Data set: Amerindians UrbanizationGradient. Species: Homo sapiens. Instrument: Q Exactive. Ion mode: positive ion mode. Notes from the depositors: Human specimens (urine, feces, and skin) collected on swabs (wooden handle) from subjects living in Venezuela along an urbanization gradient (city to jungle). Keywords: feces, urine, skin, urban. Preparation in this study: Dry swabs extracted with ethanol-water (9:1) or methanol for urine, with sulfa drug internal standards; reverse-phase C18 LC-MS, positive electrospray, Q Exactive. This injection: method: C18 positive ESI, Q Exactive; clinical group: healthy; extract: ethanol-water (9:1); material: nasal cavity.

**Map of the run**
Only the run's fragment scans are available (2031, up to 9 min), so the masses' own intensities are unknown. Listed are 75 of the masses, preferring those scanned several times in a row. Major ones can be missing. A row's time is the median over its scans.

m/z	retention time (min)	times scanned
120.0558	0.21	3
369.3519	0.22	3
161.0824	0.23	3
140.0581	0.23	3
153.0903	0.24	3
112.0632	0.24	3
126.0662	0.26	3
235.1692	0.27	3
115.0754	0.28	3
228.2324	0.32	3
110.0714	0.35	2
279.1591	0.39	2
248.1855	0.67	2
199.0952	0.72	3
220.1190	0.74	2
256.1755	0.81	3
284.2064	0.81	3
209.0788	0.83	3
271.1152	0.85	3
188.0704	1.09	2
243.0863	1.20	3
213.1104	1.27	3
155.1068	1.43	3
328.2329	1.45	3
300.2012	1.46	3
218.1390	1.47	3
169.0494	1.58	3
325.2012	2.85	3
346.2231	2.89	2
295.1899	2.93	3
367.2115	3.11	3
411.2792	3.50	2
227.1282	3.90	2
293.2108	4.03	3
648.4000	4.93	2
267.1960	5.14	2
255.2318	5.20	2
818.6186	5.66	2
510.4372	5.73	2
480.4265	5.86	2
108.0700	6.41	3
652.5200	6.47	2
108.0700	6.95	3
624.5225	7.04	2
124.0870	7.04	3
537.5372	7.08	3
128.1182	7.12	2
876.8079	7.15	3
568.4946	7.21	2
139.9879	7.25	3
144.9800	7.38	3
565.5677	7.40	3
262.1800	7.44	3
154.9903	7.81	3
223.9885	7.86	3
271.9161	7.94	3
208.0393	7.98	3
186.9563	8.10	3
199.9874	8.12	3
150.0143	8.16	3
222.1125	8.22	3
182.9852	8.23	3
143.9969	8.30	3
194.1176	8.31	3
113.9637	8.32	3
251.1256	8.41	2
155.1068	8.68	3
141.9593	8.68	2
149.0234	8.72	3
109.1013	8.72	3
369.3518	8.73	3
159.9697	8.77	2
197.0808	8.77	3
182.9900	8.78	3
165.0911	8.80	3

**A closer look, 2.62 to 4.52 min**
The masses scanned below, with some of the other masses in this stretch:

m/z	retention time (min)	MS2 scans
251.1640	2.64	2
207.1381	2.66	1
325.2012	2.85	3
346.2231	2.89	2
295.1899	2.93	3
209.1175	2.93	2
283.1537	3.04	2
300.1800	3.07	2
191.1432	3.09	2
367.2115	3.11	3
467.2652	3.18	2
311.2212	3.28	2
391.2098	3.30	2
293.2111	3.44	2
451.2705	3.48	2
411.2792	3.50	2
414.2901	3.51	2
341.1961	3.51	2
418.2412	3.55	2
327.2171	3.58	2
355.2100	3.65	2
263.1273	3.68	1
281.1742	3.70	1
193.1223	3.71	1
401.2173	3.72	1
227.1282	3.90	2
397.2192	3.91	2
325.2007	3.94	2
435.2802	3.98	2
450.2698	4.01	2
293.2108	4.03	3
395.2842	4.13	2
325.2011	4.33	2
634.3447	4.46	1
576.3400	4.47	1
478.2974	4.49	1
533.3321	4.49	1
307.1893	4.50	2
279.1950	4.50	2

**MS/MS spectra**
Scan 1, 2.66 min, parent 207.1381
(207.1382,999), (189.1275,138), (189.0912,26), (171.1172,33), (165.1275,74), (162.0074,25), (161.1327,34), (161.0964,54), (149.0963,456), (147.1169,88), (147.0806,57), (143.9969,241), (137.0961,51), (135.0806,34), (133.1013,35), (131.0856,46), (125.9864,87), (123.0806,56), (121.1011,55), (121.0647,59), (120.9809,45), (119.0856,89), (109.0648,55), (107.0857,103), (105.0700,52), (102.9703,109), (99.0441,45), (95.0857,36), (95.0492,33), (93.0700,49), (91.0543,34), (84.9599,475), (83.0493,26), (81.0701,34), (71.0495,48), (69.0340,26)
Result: The ion is C13H19O2+.
Fragment ions:
207.1382: C13H19O2+ precursor
189.1275: C13H17O+
171.1172: C13H15+
165.1275: C11H17O+
161.1327: C12H17+
161.0964: C11H13O+
149.0963: C10H13O+
147.1169: C11H15+
147.0806: C10H11O+
137.0961: C9H13O+
135.0806: C9H11O+
133.1013: C10H13+
131.0856: C10H11+
121.0647: C8H9O+
119.0856: C9H11+
109.0648: C7H9O+
107.0857: C8H11+
105.0700: C8H9+
99.0441: C5H7O2+
95.0857: C7H11+
95.0492: C6H7O+
93.0700: C7H9+
91.0543: C7H7+
83.0493: C5H7O+
81.0701: C6H9+
71.0495: C4H7O+
69.0340: C4H5O+

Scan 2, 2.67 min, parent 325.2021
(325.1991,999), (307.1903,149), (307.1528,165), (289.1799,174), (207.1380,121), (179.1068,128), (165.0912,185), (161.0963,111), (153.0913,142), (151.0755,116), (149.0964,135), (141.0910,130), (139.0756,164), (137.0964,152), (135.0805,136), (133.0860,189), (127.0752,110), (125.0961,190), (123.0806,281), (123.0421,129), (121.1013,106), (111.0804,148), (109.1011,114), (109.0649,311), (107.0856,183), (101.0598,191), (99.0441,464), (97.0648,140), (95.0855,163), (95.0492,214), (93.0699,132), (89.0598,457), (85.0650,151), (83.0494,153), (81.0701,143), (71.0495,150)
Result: Candidate ion formulas, none certain: C18H29O5+, score 0.82. Assuming C18H29O5+: assigned product ions: 307.1903 C18H27O4+, 289.1799 C18H25O3+, 207.1380 C13H19O2+, 179.1068 C11H15O2+, 165.0912 C10H13O2+, 161.0963 C11H13O+, 153.0913 C9H13O2+, 151.0755 C9H11O2+, 149.0964 C10H13O+, 141.0910 C8H13O2+, 139.0756 C8H11O2+, 137.0964 C9H13O+, 135.0805 C9H11O+, 127.0752 C7H11O2+, 111.0804 C7H11O+, 109.1011 C8H13+, 109.0649 C7H9O+, 107.0856 C8H11+, 101.0598 C5H9O2+, 99.0441 C5H7O2+, 97.0648 C6H9O+, 95.0855 C7H11+, 95.0492 C6H7O+, 93.0699 C7H9+, 85.0650 C5H9O+, 83.0494 C5H7O+, 81.0701 C6H9+, 71.0495 C4H7O+.

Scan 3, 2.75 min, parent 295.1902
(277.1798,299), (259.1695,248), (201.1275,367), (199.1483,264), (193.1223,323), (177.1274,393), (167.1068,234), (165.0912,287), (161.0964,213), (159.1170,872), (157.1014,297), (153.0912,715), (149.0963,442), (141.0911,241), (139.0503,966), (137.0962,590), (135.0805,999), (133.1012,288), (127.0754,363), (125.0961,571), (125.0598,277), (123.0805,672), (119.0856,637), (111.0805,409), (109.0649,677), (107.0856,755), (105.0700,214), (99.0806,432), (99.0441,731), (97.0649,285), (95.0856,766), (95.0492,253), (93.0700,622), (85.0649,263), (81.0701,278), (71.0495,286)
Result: C17H27O4+; most likely C17H26O4 as [M+H]+. No structure assigned.
Fragment ions:
277.1798: C17H25O3+
259.1695: C17H23O2+
201.1275: C14H17O+
199.1483: C15H19+
193.1223: C12H17O2+
177.1274: C12H17O+
167.1068: C10H15O2+
165.0912: C10H13O2+
161.0964: C11H13O+
159.1170: C12H15+
157.1014: C12H13+
153.0912: C9H13O2+
149.0963: C10H13O+
141.0911: C8H13O2+
137.0962: C9H13O+
135.0805: C9H11O+
133.1012: C10H13+
127.0754: C7H11O2+
125.0598: C7H9O2+
119.0856: C9H11+
111.0805: C7H11O+
109.0649: C7H9O+
107.0856: C8H11+
105.0700: C8H9+
99.0806: C6H11O+
99.0441: C5H7O2+
97.0649: C6H9O+
95.0856: C7H11+
95.0492: C6H7O+
93.0700: C7H9+
85.0649: C5H9O+
81.0701: C6H9+
71.0495: C4H7O+

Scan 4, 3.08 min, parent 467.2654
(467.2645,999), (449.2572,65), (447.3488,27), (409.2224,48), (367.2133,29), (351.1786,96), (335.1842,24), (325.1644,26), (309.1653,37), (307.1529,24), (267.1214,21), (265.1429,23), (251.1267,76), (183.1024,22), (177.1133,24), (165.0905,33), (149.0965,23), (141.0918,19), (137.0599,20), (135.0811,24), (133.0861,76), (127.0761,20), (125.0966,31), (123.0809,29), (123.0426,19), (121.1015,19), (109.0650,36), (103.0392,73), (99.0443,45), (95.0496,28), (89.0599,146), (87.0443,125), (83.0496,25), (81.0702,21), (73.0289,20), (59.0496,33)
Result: Low-mass fragments fit 149.0965 C10H13O+, 141.0918 C8H13O2+, 135.0811 C9H11O+, 133.0861 C6H13O3+, 127.0761 C7H11O2+, 109.0650 C7H9O+, 103.0392 C4H7O3+, 99.0443 C5H7O2+, 95.0496 C6H7O+, 89.0599 C4H9O2+, 87.0443 C4H7O2+, 83.0496 C5H7O+, 81.0702 C6H9+, 73.0289 C3H5O2+, 59.0496 C3H7O+.

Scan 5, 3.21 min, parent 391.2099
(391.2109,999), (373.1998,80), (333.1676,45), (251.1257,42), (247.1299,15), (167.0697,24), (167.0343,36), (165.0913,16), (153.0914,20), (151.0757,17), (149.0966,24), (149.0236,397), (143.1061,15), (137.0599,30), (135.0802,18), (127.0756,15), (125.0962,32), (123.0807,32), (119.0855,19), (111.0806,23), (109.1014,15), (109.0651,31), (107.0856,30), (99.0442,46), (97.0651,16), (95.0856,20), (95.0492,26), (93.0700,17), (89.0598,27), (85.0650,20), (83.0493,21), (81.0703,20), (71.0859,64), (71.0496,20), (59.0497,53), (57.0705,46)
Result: C20H32NaO6+; most likely C20H32O6 as [M+Na]+. No structure assigned.
Fragment ions:
391.2109: C20H32NaO6+ precursor
373.1998: C20H30NaO5+
333.1676: C17H26NaO5+
251.1257: C12H20NaO4+
167.0697: C9H11O3+
167.0343: C8H7O4+
165.0913: C10H13O2+
153.0914: C9H13O2+
151.0757: C9H11O2+
149.0966: C10H13O+
149.0236: C8H5O3+
137.0599: C8H9O2+
135.0802: C9H11O+
119.0855: C9H11+
111.0806: C7H11O+
109.0651: C7H9O+
107.0856: C8H11+
99.0442: C5H7O2+
97.0651: C6H9O+
95.0856: C7H11+
95.0492: C6H7O+
93.0700: C7H9+
89.0598: C4H9O2+
85.0650: C5H9O+
83.0493: C5H7O+
81.0703: C6H9+
71.0859: C5H11+
71.0496: C4H7O+
59.0497: C3H7O+
57.0705: C4H9+

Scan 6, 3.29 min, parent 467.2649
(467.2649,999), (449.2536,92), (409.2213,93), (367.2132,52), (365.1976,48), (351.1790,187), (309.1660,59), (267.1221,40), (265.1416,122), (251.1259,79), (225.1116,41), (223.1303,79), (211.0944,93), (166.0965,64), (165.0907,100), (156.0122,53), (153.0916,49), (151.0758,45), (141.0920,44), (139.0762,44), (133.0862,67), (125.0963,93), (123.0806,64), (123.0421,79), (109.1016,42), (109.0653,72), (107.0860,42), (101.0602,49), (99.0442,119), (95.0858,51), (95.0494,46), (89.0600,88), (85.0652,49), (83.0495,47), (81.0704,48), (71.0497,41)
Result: C23H40NaO8+; most likely C23H40O8 as [M+Na]+. No structure assigned.
Fragment ions:
467.2649: C23H40NaO8+ precursor
449.2536: C23H38NaO7+
367.2132: C20H31O6+
365.1976: C20H29O6+
351.1790: C17H28NaO6+
267.1221: C14H19O5+
265.1416: C13H22NaO4+
251.1259: C12H20NaO4+
225.1116: C12H17O4+
223.1303: C11H20NaO3+
211.0944: C9H16NaO4+
165.0907: C10H13O2+
153.0916: C9H13O2+
151.0758: C9H11O2+
141.0920: C8H13O2+
139.0762: C8H11O2+
133.0862: C6H13O3+
123.0421: C5H8NaO2+
109.1016: C8H13+
109.0653: C7H9O+
107.0860: C8H11+
101.0602: C5H9O2+
99.0442: C5H7O2+
95.0858: C7H11+
95.0494: C6H7O+
89.0600: C4H9O2+
85.0652: C5H9O+
83.0495: C5H7O+
81.0704: C6H9+
71.0497: C4H7O+

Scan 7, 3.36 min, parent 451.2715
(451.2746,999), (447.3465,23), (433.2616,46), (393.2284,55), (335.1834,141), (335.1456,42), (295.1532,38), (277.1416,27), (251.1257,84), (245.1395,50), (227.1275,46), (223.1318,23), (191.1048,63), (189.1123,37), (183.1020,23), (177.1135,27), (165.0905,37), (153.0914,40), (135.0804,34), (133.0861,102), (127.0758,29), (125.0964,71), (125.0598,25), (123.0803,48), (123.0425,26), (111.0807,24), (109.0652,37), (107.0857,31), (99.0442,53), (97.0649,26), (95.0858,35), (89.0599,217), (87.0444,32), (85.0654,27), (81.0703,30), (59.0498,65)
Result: Precursor loses H2O to 433.2616. Low-mass fragments fit 133.0861 C6H13O3+, 127.0758 C7H11O2+, 111.0807 C7H11O+, 109.0652 C7H9O+, 107.0857 C8H11+, 99.0442 C5H7O2+, 97.0649 C6H9O+, 95.0858 C7H11+, 89.0599 C4H9O2+, 87.0444 C4H7O2+, 85.0654 C5H9O+, 81.0703 C6H9+, 59.0498 C3H7O+.

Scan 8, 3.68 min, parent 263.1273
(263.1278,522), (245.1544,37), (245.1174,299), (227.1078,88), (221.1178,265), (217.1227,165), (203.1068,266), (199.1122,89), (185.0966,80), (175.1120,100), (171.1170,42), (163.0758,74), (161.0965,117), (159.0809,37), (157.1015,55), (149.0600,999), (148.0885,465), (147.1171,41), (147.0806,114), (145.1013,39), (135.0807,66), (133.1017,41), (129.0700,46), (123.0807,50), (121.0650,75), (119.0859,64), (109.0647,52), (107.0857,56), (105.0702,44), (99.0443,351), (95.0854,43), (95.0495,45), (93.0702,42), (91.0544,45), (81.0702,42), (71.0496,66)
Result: The ion is C15H19O4+.
Fragment ions:
263.1278: C15H19O4+ precursor
245.1174: C15H17O3+
227.1078: C15H15O2+
221.1178: C13H17O3+
217.1227: C14H17O2+
203.1068: C13H15O2+
199.1122: C14H15O+
185.0966: C13H13O+
175.1120: C12H15O+
171.1170: C13H15+
163.0758: C10H11O2+
161.0965: C11H13O+
157.1015: C12H13+
149.0600: C9H9O2+
148.0885: C10H12O+•
147.1171: C11H15+
147.0806: C10H11O+
135.0807: C9H11O+
133.1017: C10H13+
129.0700: C10H9+
121.0650: C8H9O+
119.0859: C9H11+
109.0647: C7H9O+
107.0857: C8H11+
105.0702: C8H9+
99.0443: C5H7O2+
95.0854: C7H11+
95.0495: C6H7O+
93.0702: C7H9+
91.0544: C7H7+
81.0702: C6H9+
71.0496: C4H7O+

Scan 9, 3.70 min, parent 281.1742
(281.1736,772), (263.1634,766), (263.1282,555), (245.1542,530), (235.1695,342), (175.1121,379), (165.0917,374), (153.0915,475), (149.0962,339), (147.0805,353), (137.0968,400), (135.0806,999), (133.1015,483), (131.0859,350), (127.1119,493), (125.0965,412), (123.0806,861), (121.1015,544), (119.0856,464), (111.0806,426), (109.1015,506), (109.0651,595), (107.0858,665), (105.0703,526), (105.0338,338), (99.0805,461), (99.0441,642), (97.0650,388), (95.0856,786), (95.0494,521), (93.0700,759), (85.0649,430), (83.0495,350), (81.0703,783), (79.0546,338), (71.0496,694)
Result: The ion is C16H25O4+.
Fragment ions:
281.1736: C16H25O4+ precursor
263.1634: C16H23O3+
245.1542: C16H21O2+
235.1695: C15H23O2+
175.1121: C12H15O+
165.0917: C10H13O2+
153.0915: C9H13O2+
149.0962: C10H13O+
147.0805: C10H11O+
137.0968: C9H13O+
135.0806: C9H11O+
133.1015: C10H13+
131.0859: C10H11+
127.1119: C8H15O+
119.0856: C9H11+
111.0806: C7H11O+
109.1015: C8H13+
109.0651: C7H9O+
107.0858: C8H11+
105.0703: C8H9+
105.0338: C7H5O+
99.0805: C6H11O+
99.0441: C5H7O2+
97.0650: C6H9O+
95.0856: C7H11+
95.0494: C6H7O+
93.0700: C7H9+
85.0649: C5H9O+
83.0495: C5H7O+
81.0703: C6H9+
79.0546: C6H7+
71.0496: C4H7O+

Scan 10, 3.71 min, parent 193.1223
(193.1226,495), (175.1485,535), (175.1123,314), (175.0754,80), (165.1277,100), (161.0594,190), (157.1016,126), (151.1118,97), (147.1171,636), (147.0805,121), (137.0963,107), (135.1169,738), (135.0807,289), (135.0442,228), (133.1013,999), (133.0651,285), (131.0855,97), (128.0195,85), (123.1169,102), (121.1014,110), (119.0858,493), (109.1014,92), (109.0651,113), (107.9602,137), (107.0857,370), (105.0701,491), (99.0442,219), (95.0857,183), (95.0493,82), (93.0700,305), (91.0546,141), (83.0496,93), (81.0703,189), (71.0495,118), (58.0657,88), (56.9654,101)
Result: The ion is C12H17O2+.
Fragment ions:
193.1226: C12H17O2+ precursor
175.1123: C12H15O+
165.1277: C11H17O+
157.1016: C12H13+
151.1118: C10H15O+
147.1171: C11H15+
147.0805: C10H11O+
137.0963: C9H13O+
135.1169: C10H15+
135.0807: C9H11O+
135.0442: C8H7O2+
133.1013: C10H13+
133.0651: C9H9O+
131.0855: C10H11+
123.1169: C9H15+
119.0858: C9H11+
109.1014: C8H13+
109.0651: C7H9O+
107.0857: C8H11+
105.0701: C8H9+
99.0442: C5H7O2+
95.0857: C7H11+
95.0493: C6H7O+
93.0700: C7H9+
91.0546: C7H7+
83.0496: C5H7O+
81.0703: C6H9+
71.0495: C4H7O+

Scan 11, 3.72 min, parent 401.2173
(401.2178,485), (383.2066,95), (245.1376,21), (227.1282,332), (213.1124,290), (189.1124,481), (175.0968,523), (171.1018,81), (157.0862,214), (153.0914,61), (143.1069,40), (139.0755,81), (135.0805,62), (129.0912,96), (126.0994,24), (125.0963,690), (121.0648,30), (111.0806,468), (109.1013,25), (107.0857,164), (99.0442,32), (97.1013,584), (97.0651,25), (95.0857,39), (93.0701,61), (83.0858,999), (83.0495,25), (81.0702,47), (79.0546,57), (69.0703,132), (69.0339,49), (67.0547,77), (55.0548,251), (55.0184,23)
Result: Ion formula probably C20H33O8+.
Fragment ions:
401.2178: C20H33O8+ precursor
383.2066: C20H31O7+
227.1282: C12H19O4+
213.1124: C11H17O4+
189.1124: C9H17O4+
175.0968: C8H15O4+
171.1018: C9H15O3+
157.0862: C8H13O3+
153.0914: C9H13O2+
143.1069: C8H15O2+
139.0755: C8H11O2+
135.0805: C9H11O+
129.0912: C7H13O2+
111.0806: C7H11O+
107.0857: C8H11+
97.1013: C7H13+
93.0701: C7H9+
83.0858: C6H11+
81.0702: C6H9+
79.0546: C6H7+
69.0703: C5H9+
69.0339: C4H5O+
67.0547: C5H7+
55.0548: C4H7+

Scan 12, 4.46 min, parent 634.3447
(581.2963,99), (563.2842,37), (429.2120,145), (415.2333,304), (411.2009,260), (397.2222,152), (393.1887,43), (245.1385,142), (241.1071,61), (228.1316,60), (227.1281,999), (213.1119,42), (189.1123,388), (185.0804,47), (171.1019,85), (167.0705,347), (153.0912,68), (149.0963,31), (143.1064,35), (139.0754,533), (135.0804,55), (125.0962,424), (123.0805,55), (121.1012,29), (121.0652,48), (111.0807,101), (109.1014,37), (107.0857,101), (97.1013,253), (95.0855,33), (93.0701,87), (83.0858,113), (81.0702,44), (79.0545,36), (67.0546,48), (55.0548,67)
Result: Ion formula probably C30H52NO13+.
Fragment ions:
581.2963: C30H45O11+
429.2120: C21H33O9+
415.2333: C21H35O8+
411.2009: C21H31O8+
397.2222: C21H33O7+
245.1385: C12H21O5+
241.1071: C12H17O5+
227.1281: C12H19O4+
213.1119: C11H17O4+
189.1123: C9H17O4+
185.0804: C9H13O4+
171.1019: C9H15O3+
167.0705: C9H11O3+
153.0912: C9H13O2+
139.0754: C8H11O2+
135.0804: C9H11O+
121.0652: C8H9O+
111.0807: C7H11O+
107.0857: C8H11+
97.1013: C7H13+
93.0701: C7H9+
83.0858: C6H11+
81.0702: C6H9+
67.0546: C5H7+
55.0548: C4H7+

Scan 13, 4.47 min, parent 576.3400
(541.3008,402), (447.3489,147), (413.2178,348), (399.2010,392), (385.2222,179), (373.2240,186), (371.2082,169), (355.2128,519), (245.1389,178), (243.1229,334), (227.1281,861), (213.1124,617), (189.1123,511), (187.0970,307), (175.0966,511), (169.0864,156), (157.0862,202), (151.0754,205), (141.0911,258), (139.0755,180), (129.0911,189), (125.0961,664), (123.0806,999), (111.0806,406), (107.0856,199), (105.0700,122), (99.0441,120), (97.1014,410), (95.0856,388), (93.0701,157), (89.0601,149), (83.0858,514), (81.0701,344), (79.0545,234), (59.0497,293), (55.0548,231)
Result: Ion formula probably C28H50NO11+.
Fragment ions:
541.3008: C28H45O10+
413.2178: C21H33O8+
399.2010: C20H31O8+
385.2222: C20H33O7+
373.2240: C19H33O7+
371.2082: C19H31O7+
355.2128: C19H31O6+
245.1389: C12H21O5+
243.1229: C12H19O5+
227.1281: C12H19O4+
213.1124: C11H17O4+
189.1123: C9H17O4+
187.0970: C9H15O4+
175.0966: C8H15O4+
169.0864: C9H13O3+
157.0862: C8H13O3+
151.0754: C9H11O2+
141.0911: C8H13O2+
139.0755: C8H11O2+
129.0911: C7H13O2+
111.0806: C7H11O+
107.0856: C8H11+
105.0700: C8H9+
99.0441: C5H7O2+
97.1014: C7H13+
95.0856: C7H11+
93.0701: C7H9+
89.0601: C4H9O2+
83.0858: C6H11+
81.0701: C6H9+
79.0545: C6H7+
59.0497: C3H7O+
55.0548: C4H7+

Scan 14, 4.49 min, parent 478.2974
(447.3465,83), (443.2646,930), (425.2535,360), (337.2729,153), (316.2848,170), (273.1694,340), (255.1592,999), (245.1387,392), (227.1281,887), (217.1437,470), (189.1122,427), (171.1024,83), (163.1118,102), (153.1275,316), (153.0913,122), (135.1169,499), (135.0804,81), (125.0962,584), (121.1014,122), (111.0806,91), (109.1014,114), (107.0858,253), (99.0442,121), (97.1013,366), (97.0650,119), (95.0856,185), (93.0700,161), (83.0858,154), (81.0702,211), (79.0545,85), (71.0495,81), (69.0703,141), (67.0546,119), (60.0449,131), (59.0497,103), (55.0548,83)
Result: Low-mass fragments fit 171.1024 C9H15O3+, 153.1275 C10H17O+, 135.1169 C10H15+, 111.0806 C7H11O+, 109.1014 C8H13+, 107.0858 C8H11+, 99.0442 C5H7O2+, 97.1013 C7H13+, 97.0650 C6H9O+, 95.0856 C7H11+, 93.0700 C7H9+, 83.0858 C6H11+, 81.0702 C6H9+, 79.0545 C6H7+, 71.0495 C4H7O+, 69.0703 C5H9+, 67.0546 C5H7+, 60.0449 C2H6NO+, 59.0497 C3H7O+, 55.0548 C4H7+.

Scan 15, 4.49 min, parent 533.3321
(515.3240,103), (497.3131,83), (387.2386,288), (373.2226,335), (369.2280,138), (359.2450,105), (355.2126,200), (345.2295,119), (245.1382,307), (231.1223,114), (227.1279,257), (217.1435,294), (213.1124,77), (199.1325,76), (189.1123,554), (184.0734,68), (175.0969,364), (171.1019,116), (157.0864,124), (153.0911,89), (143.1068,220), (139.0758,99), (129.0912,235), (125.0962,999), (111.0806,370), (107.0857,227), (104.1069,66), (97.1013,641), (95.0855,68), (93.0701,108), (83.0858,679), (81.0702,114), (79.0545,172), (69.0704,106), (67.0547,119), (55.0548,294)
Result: Ion formula probably C27H49O10+.
Fragment ions:
515.3240: C27H47O9+
497.3131: C27H45O8+
387.2386: C20H35O7+
373.2226: C19H33O7+
369.2280: C20H33O6+
359.2450: C19H35O6+
355.2126: C19H31O6+
245.1382: C12H21O5+
231.1223: C11H19O5+
227.1279: C12H19O4+
217.1435: C11H21O4+
213.1124: C11H17O4+
199.1325: C11H19O3+
189.1123: C9H17O4+
175.0969: C8H15O4+
171.1019: C9H15O3+
157.0864: C8H13O3+
153.0911: C9H13O2+
143.1068: C8H15O2+
139.0758: C8H11O2+
129.0912: C7H13O2+
111.0806: C7H11O+
107.0857: C8H11+
97.1013: C7H13+
95.0855: C7H11+
93.0701: C7H9+
83.0858: C6H11+
81.0702: C6H9+
79.0545: C6H7+
69.0704: C5H9+
67.0547: C5H7+
55.0548: C4H7+

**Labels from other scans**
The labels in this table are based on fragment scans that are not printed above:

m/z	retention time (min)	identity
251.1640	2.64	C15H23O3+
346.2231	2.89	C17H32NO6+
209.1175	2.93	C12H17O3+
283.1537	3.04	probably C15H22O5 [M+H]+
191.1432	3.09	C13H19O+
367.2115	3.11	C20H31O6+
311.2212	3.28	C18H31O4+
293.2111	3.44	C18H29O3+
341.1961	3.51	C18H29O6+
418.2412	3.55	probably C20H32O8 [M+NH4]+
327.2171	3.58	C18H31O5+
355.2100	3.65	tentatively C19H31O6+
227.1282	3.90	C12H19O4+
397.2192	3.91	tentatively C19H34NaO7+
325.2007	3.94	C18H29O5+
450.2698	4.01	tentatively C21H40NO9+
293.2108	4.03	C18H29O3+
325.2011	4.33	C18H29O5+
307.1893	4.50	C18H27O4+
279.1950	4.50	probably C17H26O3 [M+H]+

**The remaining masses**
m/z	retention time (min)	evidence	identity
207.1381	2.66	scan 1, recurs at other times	C13H19O2+ (perhaps background, or a peak's tail)
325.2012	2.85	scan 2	no label
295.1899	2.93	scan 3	probably C17H26O4 [M+H]+
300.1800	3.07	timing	probably [M+NH4]+ of the molecule that gives 283.1537 (C15H22O5)
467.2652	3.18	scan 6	probably C23H40O8 [M+Na]+
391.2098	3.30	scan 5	probably C20H32O6 [M+Na]+
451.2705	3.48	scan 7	no label
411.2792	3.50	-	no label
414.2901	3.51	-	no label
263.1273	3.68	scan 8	C15H19O4+
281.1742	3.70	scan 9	C16H25O4+
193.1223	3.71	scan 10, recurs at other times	C12H17O2+ (perhaps background, or a peak's tail)
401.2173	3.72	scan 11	tentatively C20H33O8+
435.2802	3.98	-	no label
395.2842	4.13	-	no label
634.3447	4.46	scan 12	tentatively C30H52NO13+
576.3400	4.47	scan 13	tentatively C28H50NO11+
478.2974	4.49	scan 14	no label
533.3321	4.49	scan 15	tentatively C27H49O10+

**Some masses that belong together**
- At 3.04 min, 2 masses probably come from one molecule, C15H22O5: 283.1537 [M+H]+ and 300.1800 [M+NH4]+.